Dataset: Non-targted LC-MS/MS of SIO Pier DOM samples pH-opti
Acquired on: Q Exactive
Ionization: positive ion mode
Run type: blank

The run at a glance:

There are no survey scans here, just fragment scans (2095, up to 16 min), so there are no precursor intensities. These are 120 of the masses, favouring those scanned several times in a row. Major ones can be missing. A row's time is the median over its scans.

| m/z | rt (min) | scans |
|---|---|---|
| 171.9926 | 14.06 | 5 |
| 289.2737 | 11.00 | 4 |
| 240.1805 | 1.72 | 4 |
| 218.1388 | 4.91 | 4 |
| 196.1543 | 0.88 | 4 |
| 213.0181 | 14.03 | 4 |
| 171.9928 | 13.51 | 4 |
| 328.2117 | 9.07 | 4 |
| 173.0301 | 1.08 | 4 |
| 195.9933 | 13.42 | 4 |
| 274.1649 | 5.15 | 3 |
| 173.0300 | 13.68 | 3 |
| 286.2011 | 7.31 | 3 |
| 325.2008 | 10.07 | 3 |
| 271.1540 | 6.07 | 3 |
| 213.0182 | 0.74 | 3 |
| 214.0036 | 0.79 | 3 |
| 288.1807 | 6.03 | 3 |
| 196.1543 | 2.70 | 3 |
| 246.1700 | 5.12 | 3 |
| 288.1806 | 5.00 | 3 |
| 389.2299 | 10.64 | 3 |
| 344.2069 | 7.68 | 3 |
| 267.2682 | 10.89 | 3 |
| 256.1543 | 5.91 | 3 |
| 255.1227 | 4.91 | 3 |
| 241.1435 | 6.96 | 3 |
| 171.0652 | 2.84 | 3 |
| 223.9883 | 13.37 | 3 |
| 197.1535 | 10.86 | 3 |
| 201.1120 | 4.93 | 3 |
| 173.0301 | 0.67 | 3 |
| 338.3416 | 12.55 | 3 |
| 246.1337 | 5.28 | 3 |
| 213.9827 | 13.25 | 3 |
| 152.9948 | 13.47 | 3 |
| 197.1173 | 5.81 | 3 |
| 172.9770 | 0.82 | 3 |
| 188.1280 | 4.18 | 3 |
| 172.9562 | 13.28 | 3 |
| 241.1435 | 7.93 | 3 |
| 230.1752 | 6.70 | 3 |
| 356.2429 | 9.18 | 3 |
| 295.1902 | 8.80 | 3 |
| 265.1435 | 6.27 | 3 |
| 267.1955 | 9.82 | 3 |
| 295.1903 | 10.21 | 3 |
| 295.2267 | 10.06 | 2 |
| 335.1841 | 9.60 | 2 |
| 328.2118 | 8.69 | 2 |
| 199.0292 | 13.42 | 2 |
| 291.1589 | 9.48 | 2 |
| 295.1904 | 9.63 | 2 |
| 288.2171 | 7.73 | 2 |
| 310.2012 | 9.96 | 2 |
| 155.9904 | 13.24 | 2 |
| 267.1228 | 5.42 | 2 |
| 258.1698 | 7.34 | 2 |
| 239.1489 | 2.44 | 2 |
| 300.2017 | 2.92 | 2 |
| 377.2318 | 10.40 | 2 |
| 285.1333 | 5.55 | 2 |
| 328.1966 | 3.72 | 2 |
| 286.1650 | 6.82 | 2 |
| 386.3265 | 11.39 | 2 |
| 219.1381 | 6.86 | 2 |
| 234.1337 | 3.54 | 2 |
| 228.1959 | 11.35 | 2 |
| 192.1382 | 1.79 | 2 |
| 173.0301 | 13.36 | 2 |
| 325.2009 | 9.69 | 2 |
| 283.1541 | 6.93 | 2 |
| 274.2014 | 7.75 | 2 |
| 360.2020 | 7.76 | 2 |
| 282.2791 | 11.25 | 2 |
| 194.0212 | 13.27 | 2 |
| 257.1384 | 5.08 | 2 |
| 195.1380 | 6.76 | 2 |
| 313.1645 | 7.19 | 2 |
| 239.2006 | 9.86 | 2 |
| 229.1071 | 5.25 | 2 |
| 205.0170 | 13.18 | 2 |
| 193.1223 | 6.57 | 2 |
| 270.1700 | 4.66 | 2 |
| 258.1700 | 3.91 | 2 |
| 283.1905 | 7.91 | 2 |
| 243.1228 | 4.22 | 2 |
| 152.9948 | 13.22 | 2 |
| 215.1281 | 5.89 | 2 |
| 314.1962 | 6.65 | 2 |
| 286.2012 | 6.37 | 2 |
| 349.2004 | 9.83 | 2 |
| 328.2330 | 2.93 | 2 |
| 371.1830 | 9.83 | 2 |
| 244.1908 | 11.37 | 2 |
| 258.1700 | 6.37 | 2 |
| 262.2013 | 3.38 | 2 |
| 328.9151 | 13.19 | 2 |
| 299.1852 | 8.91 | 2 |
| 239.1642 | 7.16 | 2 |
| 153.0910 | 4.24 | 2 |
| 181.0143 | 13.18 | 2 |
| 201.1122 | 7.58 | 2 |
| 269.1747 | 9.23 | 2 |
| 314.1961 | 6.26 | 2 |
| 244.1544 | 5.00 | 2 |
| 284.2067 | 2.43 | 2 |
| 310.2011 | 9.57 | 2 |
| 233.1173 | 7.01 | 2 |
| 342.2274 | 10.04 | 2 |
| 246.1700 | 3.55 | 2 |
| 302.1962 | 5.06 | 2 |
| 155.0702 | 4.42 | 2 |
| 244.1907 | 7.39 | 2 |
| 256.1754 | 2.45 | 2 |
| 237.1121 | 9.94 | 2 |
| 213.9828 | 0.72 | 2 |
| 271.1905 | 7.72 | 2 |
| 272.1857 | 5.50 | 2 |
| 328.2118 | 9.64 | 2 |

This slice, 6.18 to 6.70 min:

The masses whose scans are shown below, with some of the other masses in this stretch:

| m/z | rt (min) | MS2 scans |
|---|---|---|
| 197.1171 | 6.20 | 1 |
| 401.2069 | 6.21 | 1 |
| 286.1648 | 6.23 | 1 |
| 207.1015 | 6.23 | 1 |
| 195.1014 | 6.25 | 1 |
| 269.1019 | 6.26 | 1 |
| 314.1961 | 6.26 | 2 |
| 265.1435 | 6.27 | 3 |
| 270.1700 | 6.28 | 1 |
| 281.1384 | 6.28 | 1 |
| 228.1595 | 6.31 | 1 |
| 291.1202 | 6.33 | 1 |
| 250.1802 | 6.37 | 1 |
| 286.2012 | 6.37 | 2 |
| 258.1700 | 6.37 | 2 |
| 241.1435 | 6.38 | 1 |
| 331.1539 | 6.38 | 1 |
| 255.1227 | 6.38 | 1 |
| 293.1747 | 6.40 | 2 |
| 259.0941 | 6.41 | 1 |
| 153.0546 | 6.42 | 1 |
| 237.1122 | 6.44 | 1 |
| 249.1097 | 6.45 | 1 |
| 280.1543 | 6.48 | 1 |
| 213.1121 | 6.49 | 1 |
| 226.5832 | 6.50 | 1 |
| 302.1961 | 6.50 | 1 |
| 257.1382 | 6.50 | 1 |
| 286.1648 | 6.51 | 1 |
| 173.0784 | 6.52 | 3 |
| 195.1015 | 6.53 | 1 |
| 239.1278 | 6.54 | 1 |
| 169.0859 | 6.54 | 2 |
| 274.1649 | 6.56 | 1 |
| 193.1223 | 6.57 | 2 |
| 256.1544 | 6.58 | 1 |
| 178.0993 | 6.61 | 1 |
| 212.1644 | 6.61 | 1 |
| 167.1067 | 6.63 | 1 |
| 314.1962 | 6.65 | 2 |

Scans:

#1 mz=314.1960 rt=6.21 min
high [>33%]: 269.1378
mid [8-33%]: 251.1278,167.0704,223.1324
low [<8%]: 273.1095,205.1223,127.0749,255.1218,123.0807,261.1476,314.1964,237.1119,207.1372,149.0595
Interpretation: Ion formula C16H28NO5+; adduct and structure open.
Peak assignments:
  167.0704 C9H11O3+
  223.1324 C13H19O3+ loss of C3H9NO2
  251.1278 C14H19O4+
  269.1378 C14H21O5+ loss of C2H7N
  314.1964 precursor

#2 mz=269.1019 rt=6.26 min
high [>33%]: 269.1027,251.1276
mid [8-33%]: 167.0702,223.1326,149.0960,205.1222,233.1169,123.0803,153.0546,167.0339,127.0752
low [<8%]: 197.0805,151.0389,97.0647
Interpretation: Tentative composition C13H17O6+.
Ranked candidates for C13H16O6 [M+H]+:
  CC(=O)OC1CC2C(OC(C)=O)C1C1COC(=O)C21: 9%
  COC1=CC(=O)OC1=C(COC(C)=O)C(C)C(C)=O: 7%
  something else: 84%
Peak assignments:
  97.0647 C6H9O+
  127.0752 C7H11O2+
  149.0960 C10H13O+
  151.0389 C8H7O3+
  153.0546 C8H9O3+
  167.0339 C8H7O4+
  167.0702 C9H11O3+
  197.0805 C10H13O4+ loss of C3H4O2
  269.1027 precursor

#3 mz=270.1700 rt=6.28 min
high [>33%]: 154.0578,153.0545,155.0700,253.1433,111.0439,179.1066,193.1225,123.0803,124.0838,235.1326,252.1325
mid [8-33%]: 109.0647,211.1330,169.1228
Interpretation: Tentative composition C14H24NO4+.
Peak assignments:
  109.0647 C7H9O+
  111.0439 C6H7O2+
  153.0545 C8H9O3+
  155.0700 C8H11O3+
  169.1228 C10H17O2+
  179.1066 C11H15O2+ loss of C3H9NO2
  193.1225 C12H17O2+ loss of C2H7NO2
  211.1330 C12H19O3+ loss of C2H5NO
  235.1326 C14H19O3+ loss of H2O + NH3
  253.1433 C14H21O4+ loss of NH3

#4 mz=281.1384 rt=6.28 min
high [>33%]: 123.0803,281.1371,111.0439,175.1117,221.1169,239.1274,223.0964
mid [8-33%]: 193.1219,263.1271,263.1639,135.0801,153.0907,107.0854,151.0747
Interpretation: Likely formula C15H20O5 ([M+H]+, ion C15H21O5+).
Ranked candidates for C15H20O5 [M+H]+:
  Phaseic acid, CC(C=CC1(O)C2(C)COC1(C)CC(=O)C2)=CC(=O)O: 19%
  something else: 81%
Peak assignments:
  107.0854 C8H11+
  111.0439 C6H7O2+
  135.0801 C9H11O+
  151.0747 C9H11O2+
  153.0907 C9H13O2+
  175.1117 C12H15O+
  193.1219 C12H17O2+ loss of C3H4O3
  221.1169 C13H17O3+ loss of C2H4O2
  223.0964 C12H15O4+ loss of C3H6O
  239.1274 C13H19O4+ loss of C2H2O
  263.1271 C15H19O4+ loss of H2O
  281.1371 precursor

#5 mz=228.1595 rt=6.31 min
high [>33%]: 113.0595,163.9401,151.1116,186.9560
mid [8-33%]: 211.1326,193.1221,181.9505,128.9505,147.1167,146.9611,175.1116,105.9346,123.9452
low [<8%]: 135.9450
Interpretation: Likely formula C12H18O3 ([M+NH4]+, ion C12H22NO3+).
Peak assignments:
  113.0595 C6H9O2+
  147.1167 C11H15+
  151.1116 C10H15O+ loss of C2H7NO2
  175.1116 C12H15O+ loss of 2 H2O + NH3
  193.1221 C12H17O2+ loss of H2O + NH3
  211.1326 C12H19O3+ loss of NH3

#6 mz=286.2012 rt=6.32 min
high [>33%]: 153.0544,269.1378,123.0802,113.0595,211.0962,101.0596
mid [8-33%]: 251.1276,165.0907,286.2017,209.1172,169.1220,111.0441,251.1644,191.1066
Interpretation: Likely formula C15H24O4 ([M+NH4]+, ion C15H28NO4+).
Peak assignments:
  101.0596 C5H9O2+
  111.0441 C6H7O2+
  113.0595 C6H9O2+
  153.0544 C8H9O3+
  169.1220 C10H17O2+
  191.1066 C12H15O2+
  209.1172 C12H17O3+
  251.1644 C15H23O3+ loss of H2O + NH3
  286.2017 precursor

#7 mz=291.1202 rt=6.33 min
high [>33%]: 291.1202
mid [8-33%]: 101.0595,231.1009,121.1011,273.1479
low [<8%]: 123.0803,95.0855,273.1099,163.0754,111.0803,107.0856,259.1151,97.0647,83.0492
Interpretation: Tentative composition C14H20NaO5+.
Ranked candidates for C14H20O5 [M+Na]+:
  CCCCCc1oc(CCC(=O)O)c(C(=O)O)c1C: 20%
  something else: 80%
Peak assignments:
  83.0492 C5H7O+
  95.0855 C7H11+
  97.0647 C6H9O+
  101.0595 C5H9O2+
  107.0856 C8H11+
  111.0803 C7H11O+
  121.1011 C9H13+
  163.0754 C10H11O2+
  231.1009 C14H15O3+
  273.1099 C14H18NaO4+ loss of H2O
  291.1202 precursor

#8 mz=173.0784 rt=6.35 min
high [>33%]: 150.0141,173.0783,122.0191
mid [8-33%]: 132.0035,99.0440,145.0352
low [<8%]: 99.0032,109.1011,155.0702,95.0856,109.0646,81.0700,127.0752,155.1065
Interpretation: Tentative composition C6H14NaO4+. The call may need more than this one scan. Much of the strong signal is not assigned to this ion.

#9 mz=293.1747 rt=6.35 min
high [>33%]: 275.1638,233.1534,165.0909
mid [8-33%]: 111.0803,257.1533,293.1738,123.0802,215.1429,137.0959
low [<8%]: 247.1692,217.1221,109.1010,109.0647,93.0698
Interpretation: Likely formula C17H24O4 ([M+H]+, ion C17H25O4+).
Peak assignments:
  109.0647 C7H9O+
  109.1010 C8H13+
  111.0803 C7H11O+
  137.0959 C9H13O+
  165.0909 C10H13O2+
  215.1429 C15H19O+ loss of C2H6O3
  217.1221 C14H17O2+ loss of C3H8O2
  233.1534 C15H21O2+ loss of C2H4O2
  247.1692 C16H23O2+ loss of CH2O2
  257.1533 C17H21O2+ loss of 2 H2O
  275.1638 C17H23O3+ loss of H2O
  293.1738 precursor

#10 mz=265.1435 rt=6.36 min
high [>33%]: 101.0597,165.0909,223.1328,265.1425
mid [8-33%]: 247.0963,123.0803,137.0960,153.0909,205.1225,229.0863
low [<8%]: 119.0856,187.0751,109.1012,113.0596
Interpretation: Ion formula C15H21O4+; adduct and structure open.
Peak assignments:
  101.0597 C5H9O2+
  109.1012 C8H13+
  113.0596 C6H9O2+
  119.0856 C9H11+
  137.0960 C9H13O+
  153.0909 C9H13O2+
  165.0909 C10H13O2+
  187.0751 C12H11O2+
  205.1225 C13H17O2+ loss of C2H4O2
  223.1328 C13H19O3+ loss of C2H2O
  265.1425 precursor

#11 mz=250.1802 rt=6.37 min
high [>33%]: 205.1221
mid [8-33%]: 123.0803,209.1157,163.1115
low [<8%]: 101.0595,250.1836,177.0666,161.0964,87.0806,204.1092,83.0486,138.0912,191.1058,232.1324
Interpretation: Ion formula C15H24NO2+; adduct and structure open.
Peak assignments:
  83.0486 C5H7O+
  87.0806 C5H11O+
  101.0595 C5H9O2+
  138.0912 C8H12NO+
  161.0964 C11H13O+ loss of C4H11NO
  163.1115 C11H15O+ loss of C4H9NO
  205.1221 C13H17O2+ loss of C2H7N

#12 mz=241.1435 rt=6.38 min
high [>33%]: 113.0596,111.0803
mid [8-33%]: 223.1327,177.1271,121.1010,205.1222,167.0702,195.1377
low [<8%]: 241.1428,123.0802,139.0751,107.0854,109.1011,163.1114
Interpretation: Ion formula C13H21O4+; adduct and structure open.
Peak assignments:
  107.0854 C8H11+
  111.0803 C7H11O+
  113.0596 C6H9O2+
  121.1010 C9H13+
  139.0751 C8H11O2+
  167.0702 C9H11O3+ loss of C4H10O
  177.1271 C12H17O+ loss of CH2O2 + H2O
  195.1377 C12H19O2+ loss of CH2O2
  205.1222 C13H17O2+ loss of 2 H2O
  223.1327 C13H19O3+ loss of H2O
  241.1428 precursor

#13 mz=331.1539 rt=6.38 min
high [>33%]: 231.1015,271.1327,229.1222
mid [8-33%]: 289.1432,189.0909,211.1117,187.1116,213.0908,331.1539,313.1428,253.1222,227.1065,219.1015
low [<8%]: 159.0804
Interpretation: Ion formula C19H23O5+; adduct and structure open.
Peak assignments:
  159.0804 C11H11O+
  187.1116 C13H15O+
  189.0909 C12H13O2+
  211.1117 C15H15O+
  213.0908 C14H13O2+
  219.1015 C13H15O3+
  227.1065 C15H15O2+
  229.1222 C15H17O2+
  231.1015 C14H15O3+
  253.1222 C17H17O2+ loss of C2H6O3
  271.1327 C17H19O3+ loss of C2H4O2
  289.1432 C17H21O4+ loss of C2H2O
  313.1428 C19H21O4+ loss of H2O
  331.1539 precursor

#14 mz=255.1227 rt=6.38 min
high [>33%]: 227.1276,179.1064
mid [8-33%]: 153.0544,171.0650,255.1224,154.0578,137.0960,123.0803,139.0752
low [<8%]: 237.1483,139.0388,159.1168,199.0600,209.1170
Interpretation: Ion formula C13H19O5+; adduct and structure open.
Peak assignments:
  137.0960 C9H13O+
  139.0388 C7H7O3+
  139.0752 C8H11O2+
  153.0544 C8H9O3+
  159.1168 C12H15+ loss of CH4O5
  171.0650 C8H11O4+ loss of C5H8O
  179.1064 C11H15O2+ loss of C2H4O3
  199.0600 C9H11O5+ loss of C4H8
  209.1170 C12H17O3+ loss of CH2O2
  227.1276 C12H19O4+ loss of CO
  255.1224 precursor

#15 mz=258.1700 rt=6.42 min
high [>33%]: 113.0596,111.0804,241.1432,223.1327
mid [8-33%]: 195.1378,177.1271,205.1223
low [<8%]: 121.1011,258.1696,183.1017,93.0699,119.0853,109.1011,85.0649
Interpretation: Ion formula C13H24NO4+; adduct and structure open. Likely class: Lactones.
Peak assignments:
  111.0804 C7H11O+
  113.0596 C6H9O2+
  121.1011 C9H13+
  177.1271 C12H17O+
  195.1378 C12H19O2+ loss of CH5NO2
  205.1223 C13H17O2+ loss of 2 H2O + NH3
  223.1327 C13H19O3+ loss of H2O + NH3
  241.1432 C13H21O4+ loss of NH3
  258.1696 precursor

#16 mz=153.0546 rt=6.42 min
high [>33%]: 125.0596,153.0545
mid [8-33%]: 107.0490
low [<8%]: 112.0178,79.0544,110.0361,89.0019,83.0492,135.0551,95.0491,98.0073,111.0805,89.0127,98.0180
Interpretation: Ion formula C8H9O3+; adduct and structure open. A better scan would help confirm this.
Peak assignments:
  79.0544 C6H7+ loss of C2H2O3
  107.0490 C7H7O+ loss of CH2O2
  125.0596 C7H9O2+ loss of CO
  153.0545 precursor

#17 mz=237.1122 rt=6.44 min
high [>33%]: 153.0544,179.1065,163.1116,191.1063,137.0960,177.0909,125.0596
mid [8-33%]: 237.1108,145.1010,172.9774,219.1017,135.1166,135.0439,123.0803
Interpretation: Likely formula C13H16O4 ([M+H]+, ion C13H17O4+).
Ranked candidates for C13H16O4 [M+H]+:
  CC1(C)CC(=O)C2=C(C1)OC1OC(=O)CC21C: 19%
  CC12CCC(=O)C(CCC(=O)O)=C1CCC2=O: 3%
  something else: 78%
Peak assignments:
  125.0596 C7H9O2+
  135.0439 C8H7O2+
  135.1166 C10H15+
  137.0960 C9H13O+
  145.1010 C11H13+ loss of C2H4O4
  153.0544 C8H9O3+ loss of C5H8O
  163.1116 C11H15O+ loss of C2H2O3
  177.0909 C11H13O2+ loss of C2H4O2
  179.1065 C11H15O2+ loss of C2H2O2
  191.1063 C12H15O2+ loss of CH2O2
  219.1017 C13H15O3+ loss of H2O
  237.1108 precursor

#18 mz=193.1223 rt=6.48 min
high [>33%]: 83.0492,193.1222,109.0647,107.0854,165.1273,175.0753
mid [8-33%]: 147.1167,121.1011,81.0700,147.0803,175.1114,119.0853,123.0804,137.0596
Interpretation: Ion formula C12H17O2+; adduct and structure open.
Peak assignments:
  81.0700 C6H9+
  83.0492 C5H7O+
  107.0854 C8H11+ loss of C4H6O2
  109.0647 C7H9O+ loss of C5H8O
  119.0853 C9H11+ loss of C3H6O2
  121.1011 C9H13+ loss of C3H4O2
  137.0596 C8H9O2+ loss of C4H8
  147.0803 C10H11O+ loss of C2H6O
  147.1167 C11H15+ loss of CH2O2
  165.1273 C11H17O+ loss of CO
  175.1114 C12H15O+ loss of H2O
  193.1222 precursor

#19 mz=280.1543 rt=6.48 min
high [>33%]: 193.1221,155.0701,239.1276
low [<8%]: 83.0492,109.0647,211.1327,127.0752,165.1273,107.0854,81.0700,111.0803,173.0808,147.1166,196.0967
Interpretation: Ion formula C15H22NO4+; adduct and structure open.
Peak assignments:
  83.0492 C5H7O+
  109.0647 C7H9O+
  127.0752 C7H11O2+
  155.0701 C8H11O3+
  193.1221 C12H17O2+ loss of C3H5NO2
  211.1327 C12H19O3+ loss of C3H3NO
  239.1276 C13H19O4+ loss of C2H3N

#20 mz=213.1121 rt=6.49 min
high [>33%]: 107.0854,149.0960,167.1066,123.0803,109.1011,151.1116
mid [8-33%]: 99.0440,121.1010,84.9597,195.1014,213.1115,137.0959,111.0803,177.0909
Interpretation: Likely formula C11H16O4 ([M+H]+, ion C11H17O4+).
Peak assignments:
  99.0440 C5H7O2+
  107.0854 C8H11+
  109.1011 C8H13+
  111.0803 C7H11O+
  121.1010 C9H13+ loss of C2H4O4
  137.0959 C9H13O+ loss of C2H4O3
  149.0960 C10H13O+ loss of CH2O2 + H2O
  151.1116 C10H15O+ loss of CH2O3
  167.1066 C10H15O2+ loss of CH2O2
  177.0909 C11H13O2+ loss of 2 H2O
  195.1014 C11H15O3+ loss of H2O
  213.1115 precursor

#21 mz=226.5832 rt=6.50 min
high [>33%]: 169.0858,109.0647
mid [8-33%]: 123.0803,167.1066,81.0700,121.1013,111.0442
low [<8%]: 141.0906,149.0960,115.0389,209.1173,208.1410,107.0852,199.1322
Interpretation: Unassigned.

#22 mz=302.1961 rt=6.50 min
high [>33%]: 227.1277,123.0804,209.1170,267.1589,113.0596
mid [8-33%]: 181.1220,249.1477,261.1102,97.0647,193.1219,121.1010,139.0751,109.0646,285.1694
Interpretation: Ion formula C15H28NO5+; adduct and structure open.
Peak assignments:
  97.0647 C6H9O+
  109.0646 C7H9O+
  113.0596 C6H9O2+
  121.1010 C9H13+
  139.0751 C8H11O2+
  181.1220 C11H17O2+
  193.1219 C12H17O2+
  209.1170 C12H17O3+
  227.1277 C12H19O4+ loss of C3H9NO
  249.1477 C15H21O3+ loss of 2 H2O + NH3
  267.1589 C15H23O4+ loss of H2O + NH3
  285.1694 C15H25O5+ loss of NH3

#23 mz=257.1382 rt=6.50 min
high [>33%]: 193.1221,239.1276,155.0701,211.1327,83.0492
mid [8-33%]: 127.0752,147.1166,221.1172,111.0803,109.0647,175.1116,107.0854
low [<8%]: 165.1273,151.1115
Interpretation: Ion formula C13H21O5+; adduct and structure open.
Peak assignments:
  83.0492 C5H7O+
  107.0854 C8H11+
  109.0647 C7H9O+
  111.0803 C7H11O+
  127.0752 C7H11O2+
  147.1166 C11H15+
  151.1115 C10H15O+
  155.0701 C8H11O3+
  165.1273 C11H17O+ loss of C2H4O4
  175.1116 C12H15O+
  193.1221 C12H17O2+ loss of CH2O2 + H2O
  211.1327 C12H19O3+ loss of CH2O2
  221.1172 C13H17O3+ loss of 2 H2O
  239.1276 C13H19O4+ loss of H2O

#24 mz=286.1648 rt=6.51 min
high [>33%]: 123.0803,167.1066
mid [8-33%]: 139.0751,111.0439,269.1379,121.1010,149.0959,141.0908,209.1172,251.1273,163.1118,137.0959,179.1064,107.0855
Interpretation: Likely formula C14H20O5 ([M+NH4]+, ion C14H24NO5+).
Peak assignments:
  107.0855 C8H11+
  111.0439 C6H7O2+
  121.1010 C9H13+
  137.0959 C9H13O+
  139.0751 C8H11O2+
  141.0908 C8H13O2+
  149.0959 C10H13O+
  163.1118 C11H15O+
  167.1066 C10H15O2+
  179.1064 C11H15O2+
  209.1172 C12H17O3+ loss of C2H7NO2
  251.1273 C14H19O4+ loss of H2O + NH3
  269.1379 C14H21O5+ loss of NH3

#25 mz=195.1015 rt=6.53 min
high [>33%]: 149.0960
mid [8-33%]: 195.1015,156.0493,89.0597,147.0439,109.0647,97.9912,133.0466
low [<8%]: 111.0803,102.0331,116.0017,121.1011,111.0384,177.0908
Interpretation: Likely formula C11H14O3 ([M+H]+, ion C11H15O3+).
Peak assignments:
  109.0647 C7H9O+ loss of C4H6O2
  111.0803 C7H11O+ loss of C4H4O2
  121.1011 C9H13+ loss of C2H2O3
  147.0439 C9H7O2+
  149.0960 C10H13O+ loss of CH2O2
  177.0908 C11H13O2+ loss of H2O
  195.1015 precursor

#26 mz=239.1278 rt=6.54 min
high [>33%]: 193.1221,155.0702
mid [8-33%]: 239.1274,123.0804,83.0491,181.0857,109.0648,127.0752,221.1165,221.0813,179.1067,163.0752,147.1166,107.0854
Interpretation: Ion formula C13H19O4+; adduct and structure open.
Peak assignments:
  83.0491 C5H7O+
  107.0854 C8H11+
  109.0648 C7H9O+
  127.0752 C7H11O2+
  147.1166 C11H15+ loss of C2H4O4
  155.0702 C8H11O3+ loss of C5H8O
  163.0752 C10H11O2+ loss of C3H8O2
  179.1067 C11H15O2+ loss of C2H4O2
  181.0857 C10H13O3+ loss of C3H6O
  193.1221 C12H17O2+ loss of CH2O2
  221.1165 C13H17O3+ loss of H2O
  239.1274 precursor

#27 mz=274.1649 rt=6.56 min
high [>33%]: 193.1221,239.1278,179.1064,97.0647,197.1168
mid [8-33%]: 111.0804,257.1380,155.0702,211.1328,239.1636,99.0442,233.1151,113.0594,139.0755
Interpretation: Ion formula C13H24NO5+; adduct and structure open.
Peak assignments:
  97.0647 C6H9O+
  99.0442 C5H7O2+
  111.0804 C7H11O+
  113.0594 C6H9O2+
  139.0755 C8H11O2+
  155.0702 C8H11O3+
  179.1064 C11H15O2+
  193.1221 C12H17O2+
  197.1168 C11H17O3+ loss of C2H7NO2
  211.1328 C12H19O3+ loss of CH5NO2
  239.1278 C13H19O4+ loss of H2O + NH3
  257.1380 C13H21O5+ loss of NH3

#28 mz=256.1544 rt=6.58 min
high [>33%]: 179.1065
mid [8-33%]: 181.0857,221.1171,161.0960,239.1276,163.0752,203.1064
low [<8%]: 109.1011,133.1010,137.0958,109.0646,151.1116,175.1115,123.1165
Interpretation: Ion formula C13H22NO4+; adduct and structure open.
Peak assignments:
  161.0960 C11H13O+
  163.0752 C10H11O2+
  179.1065 C11H15O2+ loss of C2H7NO2
  181.0857 C10H13O3+ loss of C3H9NO
  203.1064 C13H15O2+ loss of 2 H2O + NH3
  221.1171 C13H17O3+ loss of H2O + NH3
  239.1276 C13H19O4+ loss of NH3

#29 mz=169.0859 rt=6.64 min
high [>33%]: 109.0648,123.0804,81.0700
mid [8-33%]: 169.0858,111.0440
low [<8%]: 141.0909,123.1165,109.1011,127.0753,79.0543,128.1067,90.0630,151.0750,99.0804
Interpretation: Ion formula C9H13O3+; adduct and structure open.
Peak assignments:
  79.0543 C6H7+ loss of C3H6O3
  81.0700 C6H9+ loss of C3H4O3
  109.0648 C7H9O+ loss of C2H4O2
  111.0440 C6H7O2+ loss of C3H6O
  127.0753 C7H11O2+ loss of C2H2O
  141.0909 C8H13O2+ loss of CO
  169.0858 precursor

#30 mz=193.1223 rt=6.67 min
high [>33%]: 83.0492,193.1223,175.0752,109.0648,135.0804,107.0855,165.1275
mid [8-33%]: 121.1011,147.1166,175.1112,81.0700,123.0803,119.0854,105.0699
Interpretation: Ion formula C12H17O2+; adduct and structure open.
Peak assignments:
  81.0700 C6H9+
  83.0492 C5H7O+
  105.0699 C8H9+ loss of C4H8O2
  107.0855 C8H11+ loss of C4H6O2
  109.0648 C7H9O+ loss of C5H8O
  119.0854 C9H11+ loss of C3H6O2
  121.1011 C9H13+ loss of C3H4O2
  135.0804 C9H11O+ loss of C3H6O
  147.1166 C11H15+ loss of CH2O2
  165.1275 C11H17O+ loss of CO
  175.1112 C12H15O+ loss of H2O
  193.1223 precursor

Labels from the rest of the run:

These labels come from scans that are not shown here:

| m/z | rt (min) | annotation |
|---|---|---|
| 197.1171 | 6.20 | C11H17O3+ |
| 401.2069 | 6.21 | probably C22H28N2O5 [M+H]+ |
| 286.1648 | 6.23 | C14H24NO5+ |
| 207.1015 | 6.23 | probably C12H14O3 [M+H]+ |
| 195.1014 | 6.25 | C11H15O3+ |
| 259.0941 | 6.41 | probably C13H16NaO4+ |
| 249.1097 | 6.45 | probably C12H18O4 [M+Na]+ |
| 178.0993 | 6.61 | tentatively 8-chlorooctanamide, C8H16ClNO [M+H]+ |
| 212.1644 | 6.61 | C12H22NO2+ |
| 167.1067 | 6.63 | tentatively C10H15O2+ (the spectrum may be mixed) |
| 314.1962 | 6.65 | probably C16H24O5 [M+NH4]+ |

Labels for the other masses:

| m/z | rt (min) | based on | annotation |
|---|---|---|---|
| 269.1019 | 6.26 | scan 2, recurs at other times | tentatively C13H17O6+ (perhaps background, or a peak's tail) |
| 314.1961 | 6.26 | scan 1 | C16H28NO5+ |
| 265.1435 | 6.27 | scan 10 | C15H21O4+ |
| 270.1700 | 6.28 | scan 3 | tentatively C14H24NO4+ |
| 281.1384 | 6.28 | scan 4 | probably C15H20O5 [M+H]+ |
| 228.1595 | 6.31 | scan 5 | probably C12H18O3 [M+NH4]+ |
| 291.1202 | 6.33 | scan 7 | tentatively C14H20NaO5+ |
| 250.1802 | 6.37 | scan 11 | C15H24NO2+ |
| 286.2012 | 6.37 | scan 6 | probably C15H24O4 [M+NH4]+ |
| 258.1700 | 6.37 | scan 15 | C13H24NO4+ |
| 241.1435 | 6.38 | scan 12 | C13H21O4+ |
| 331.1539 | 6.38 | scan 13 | C19H23O5+ |
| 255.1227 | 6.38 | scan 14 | C13H19O5+ |
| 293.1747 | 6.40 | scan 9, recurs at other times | probably C17H24O4 [M+H]+ (perhaps background, or a peak's tail) |
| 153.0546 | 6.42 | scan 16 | probably C8H9O3+ |
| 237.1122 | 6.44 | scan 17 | probably C13H16O4 [M+H]+ |
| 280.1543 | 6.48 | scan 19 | C15H22NO4+ |
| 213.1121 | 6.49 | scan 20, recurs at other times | probably C11H16O4 [M+H]+ (perhaps background, or a peak's tail) |
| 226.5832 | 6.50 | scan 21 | unlabelled |
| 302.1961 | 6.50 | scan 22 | C15H28NO5+ |
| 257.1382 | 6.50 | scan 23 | C13H21O5+ |
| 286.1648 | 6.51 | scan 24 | probably C14H20O5 [M+NH4]+ |
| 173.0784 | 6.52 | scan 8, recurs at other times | tentatively C6H14NaO4+ (the spectrum may be mixed) (perhaps background, or a peak's tail) |
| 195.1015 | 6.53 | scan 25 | probably C11H14O3 [M+H]+ |
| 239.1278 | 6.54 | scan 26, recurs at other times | C13H19O4+ (perhaps background, or a peak's tail) |
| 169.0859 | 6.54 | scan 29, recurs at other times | C9H13O3+ (perhaps background, or a peak's tail) |
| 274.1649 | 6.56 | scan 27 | C13H24NO5+ |
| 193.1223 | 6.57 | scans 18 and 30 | C12H17O2+ |
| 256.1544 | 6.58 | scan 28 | C13H22NO4+ |